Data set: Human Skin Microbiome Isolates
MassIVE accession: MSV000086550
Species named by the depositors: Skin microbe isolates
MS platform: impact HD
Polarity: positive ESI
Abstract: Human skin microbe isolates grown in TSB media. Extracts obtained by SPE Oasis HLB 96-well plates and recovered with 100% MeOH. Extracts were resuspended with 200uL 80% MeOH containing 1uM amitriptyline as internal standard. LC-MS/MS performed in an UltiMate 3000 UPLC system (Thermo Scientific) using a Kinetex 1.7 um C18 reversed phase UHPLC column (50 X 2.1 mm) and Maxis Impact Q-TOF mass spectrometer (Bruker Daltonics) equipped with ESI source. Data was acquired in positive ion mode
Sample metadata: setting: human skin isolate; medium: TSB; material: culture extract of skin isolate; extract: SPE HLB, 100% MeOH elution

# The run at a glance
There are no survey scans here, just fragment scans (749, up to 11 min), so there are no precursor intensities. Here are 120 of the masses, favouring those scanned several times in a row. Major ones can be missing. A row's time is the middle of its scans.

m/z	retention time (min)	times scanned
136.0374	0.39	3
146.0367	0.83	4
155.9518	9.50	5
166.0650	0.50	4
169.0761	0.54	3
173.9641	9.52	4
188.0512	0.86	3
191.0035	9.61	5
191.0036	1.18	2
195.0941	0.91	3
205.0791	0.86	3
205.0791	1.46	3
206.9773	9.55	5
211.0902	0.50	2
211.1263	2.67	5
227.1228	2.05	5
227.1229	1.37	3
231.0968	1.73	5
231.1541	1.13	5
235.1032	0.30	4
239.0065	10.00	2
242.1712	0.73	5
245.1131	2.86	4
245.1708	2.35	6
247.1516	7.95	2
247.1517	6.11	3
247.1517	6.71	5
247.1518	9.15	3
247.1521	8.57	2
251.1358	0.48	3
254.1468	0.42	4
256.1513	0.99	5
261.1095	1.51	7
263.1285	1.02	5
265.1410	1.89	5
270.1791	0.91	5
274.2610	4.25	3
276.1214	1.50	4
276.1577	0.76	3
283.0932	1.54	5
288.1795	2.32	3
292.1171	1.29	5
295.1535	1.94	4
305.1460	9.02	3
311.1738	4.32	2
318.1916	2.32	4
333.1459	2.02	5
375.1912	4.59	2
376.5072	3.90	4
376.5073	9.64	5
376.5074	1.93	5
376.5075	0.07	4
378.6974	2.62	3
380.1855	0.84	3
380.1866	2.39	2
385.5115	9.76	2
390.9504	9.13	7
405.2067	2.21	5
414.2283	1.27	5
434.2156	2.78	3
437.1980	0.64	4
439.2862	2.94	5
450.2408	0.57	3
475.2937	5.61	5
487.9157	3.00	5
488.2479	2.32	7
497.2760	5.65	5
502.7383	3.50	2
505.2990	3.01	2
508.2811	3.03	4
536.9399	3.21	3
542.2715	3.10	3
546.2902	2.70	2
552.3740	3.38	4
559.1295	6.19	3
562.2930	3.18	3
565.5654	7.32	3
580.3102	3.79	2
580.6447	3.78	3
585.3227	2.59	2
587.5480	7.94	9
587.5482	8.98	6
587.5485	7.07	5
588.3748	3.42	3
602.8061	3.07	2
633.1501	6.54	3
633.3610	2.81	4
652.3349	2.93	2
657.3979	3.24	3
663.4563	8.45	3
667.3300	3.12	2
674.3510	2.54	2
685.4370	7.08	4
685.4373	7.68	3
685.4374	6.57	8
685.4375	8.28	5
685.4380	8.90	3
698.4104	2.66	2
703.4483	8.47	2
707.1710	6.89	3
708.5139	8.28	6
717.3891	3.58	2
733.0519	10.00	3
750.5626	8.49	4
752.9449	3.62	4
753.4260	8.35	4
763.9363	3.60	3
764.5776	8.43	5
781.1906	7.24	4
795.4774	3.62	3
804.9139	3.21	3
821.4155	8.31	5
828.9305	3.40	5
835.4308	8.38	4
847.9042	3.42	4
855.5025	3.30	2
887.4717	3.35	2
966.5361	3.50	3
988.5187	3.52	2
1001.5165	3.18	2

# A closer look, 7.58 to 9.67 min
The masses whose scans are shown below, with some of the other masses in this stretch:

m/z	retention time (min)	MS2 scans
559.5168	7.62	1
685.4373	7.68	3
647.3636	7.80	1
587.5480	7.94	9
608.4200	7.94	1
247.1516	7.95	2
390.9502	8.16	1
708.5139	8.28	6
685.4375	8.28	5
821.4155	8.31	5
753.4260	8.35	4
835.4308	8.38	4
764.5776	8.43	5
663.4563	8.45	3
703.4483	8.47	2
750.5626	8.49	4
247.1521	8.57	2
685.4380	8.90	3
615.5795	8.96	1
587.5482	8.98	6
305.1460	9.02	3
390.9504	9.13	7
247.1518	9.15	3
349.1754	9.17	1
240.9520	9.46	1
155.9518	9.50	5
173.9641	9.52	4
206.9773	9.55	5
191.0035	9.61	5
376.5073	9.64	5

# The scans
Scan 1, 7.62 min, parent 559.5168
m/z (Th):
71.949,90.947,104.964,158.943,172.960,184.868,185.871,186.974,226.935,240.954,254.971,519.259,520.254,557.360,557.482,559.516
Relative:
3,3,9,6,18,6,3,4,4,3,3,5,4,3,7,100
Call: Reads as inorganic or metal-containing ion. Estimated probability 0.80.

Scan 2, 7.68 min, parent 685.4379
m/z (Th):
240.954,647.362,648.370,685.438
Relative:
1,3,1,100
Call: Best ion formula, uncertain: C42H63NaO4P+. Another ion of the same compound would help confirm this.

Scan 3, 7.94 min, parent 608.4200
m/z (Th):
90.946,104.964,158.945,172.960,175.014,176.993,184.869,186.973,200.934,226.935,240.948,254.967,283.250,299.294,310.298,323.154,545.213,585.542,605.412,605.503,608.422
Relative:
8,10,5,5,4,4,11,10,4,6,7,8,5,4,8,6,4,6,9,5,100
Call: Best ion formula, uncertain: C31H64NO6P2+. A better scan would help confirm this.

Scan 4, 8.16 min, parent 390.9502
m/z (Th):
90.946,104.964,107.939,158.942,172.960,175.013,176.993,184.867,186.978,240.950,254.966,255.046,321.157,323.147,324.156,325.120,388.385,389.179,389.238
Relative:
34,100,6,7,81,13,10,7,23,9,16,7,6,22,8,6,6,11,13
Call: Reads as inorganic or metal-containing ion. Estimated probability 0.80.

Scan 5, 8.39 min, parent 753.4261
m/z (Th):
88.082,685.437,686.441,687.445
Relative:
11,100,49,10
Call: Tentative formulas, best first: C40H67O9P2+, score 0.11. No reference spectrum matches.

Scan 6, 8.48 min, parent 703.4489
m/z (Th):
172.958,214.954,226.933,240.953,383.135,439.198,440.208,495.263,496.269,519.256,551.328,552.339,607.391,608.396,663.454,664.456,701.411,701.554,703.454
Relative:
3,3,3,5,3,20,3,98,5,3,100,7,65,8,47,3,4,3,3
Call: Best ion formula, uncertain: C42H65NaO5P+. Estimated probability 0.87.
Peak assignments: 703.454: C42H65NaO5P+ (precursor); 551.328: C34H48O4P+; 495.263: C28H41NaO4P+

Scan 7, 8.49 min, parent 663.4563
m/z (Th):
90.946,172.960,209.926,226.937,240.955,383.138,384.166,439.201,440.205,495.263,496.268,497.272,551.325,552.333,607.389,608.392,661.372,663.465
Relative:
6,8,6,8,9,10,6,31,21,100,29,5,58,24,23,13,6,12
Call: Composition C42H64O4P+; not identified further. A better scan would help confirm this.

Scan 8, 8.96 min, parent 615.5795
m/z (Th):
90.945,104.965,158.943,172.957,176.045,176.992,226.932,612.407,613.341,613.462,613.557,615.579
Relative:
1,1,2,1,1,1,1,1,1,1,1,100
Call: Reads as inorganic or metal-containing ion. Estimated probability 0.80.

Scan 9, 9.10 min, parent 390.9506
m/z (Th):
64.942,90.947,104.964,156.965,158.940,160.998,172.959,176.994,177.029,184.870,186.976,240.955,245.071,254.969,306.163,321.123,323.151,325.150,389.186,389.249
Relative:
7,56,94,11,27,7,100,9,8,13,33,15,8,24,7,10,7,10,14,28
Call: Reads as inorganic or metal-containing ion. Estimated probability 0.80.

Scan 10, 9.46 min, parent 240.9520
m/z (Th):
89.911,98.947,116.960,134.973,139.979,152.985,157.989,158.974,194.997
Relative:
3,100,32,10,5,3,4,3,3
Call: Reads as inorganic or metal-containing ion. Estimated probability 0.80.

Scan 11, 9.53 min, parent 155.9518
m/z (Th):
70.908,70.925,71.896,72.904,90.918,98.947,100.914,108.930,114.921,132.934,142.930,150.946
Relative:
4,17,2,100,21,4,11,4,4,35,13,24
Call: Reads as inorganic or metal-containing ion. Estimated probability 0.80.

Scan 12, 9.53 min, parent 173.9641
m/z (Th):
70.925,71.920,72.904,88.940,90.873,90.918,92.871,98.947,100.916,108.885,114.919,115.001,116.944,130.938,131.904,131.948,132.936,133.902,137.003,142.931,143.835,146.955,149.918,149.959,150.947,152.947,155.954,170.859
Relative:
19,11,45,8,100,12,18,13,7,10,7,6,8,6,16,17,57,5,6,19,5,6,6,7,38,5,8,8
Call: Reads as inorganic or metal-containing ion. Estimated probability 0.80.

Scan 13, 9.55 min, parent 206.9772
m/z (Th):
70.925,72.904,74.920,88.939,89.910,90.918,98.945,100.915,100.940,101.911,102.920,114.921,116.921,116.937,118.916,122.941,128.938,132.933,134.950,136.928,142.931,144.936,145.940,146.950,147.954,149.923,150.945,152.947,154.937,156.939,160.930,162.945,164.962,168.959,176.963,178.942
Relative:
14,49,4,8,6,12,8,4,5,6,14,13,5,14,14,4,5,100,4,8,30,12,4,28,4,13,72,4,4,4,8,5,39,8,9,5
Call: Reads as inorganic or metal-containing ion. Estimated probability 0.80.

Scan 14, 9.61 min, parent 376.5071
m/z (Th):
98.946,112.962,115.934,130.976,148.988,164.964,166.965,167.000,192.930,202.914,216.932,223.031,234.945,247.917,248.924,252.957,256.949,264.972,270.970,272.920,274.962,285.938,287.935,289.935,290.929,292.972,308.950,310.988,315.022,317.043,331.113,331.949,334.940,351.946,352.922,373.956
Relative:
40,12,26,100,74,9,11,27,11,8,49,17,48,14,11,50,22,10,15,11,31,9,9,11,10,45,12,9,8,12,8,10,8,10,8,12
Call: Reads as inorganic or metal-containing ion. Estimated probability 0.80.

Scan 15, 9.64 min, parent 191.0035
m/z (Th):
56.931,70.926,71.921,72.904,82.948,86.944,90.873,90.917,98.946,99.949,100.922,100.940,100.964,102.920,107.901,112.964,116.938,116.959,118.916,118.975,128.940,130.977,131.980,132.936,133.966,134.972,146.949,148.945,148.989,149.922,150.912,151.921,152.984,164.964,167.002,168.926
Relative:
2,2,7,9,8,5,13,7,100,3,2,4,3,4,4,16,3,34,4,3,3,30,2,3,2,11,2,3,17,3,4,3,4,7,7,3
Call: Reads as inorganic or metal-containing ion. Estimated probability 0.80.

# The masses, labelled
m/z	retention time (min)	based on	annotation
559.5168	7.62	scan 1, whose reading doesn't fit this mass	unassigned
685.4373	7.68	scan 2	tentatively C42H63NaO4P+
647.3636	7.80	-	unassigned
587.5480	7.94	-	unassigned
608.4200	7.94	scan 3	tentatively C31H64NO6P2+
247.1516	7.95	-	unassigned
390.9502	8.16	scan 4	probably an inorganic or metal-containing ion
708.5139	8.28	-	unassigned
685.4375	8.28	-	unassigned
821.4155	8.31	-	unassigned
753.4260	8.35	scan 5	unassigned
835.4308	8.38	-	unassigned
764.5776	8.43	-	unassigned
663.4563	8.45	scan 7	probably C42H64O4P+
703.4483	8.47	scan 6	tentatively C42H65NaO5P+
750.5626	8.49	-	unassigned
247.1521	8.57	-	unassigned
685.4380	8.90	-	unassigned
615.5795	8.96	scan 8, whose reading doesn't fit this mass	unassigned
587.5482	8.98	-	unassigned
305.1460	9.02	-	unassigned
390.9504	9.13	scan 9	probably an inorganic or metal-containing ion
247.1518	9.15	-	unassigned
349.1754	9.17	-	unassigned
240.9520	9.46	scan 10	probably an inorganic or metal-containing ion
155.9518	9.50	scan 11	probably an inorganic or metal-containing ion
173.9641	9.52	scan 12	probably an inorganic or metal-containing ion
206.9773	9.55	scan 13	probably an inorganic or metal-containing ion
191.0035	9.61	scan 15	probably an inorganic or metal-containing ion
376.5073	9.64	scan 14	probably an inorganic or metal-containing ion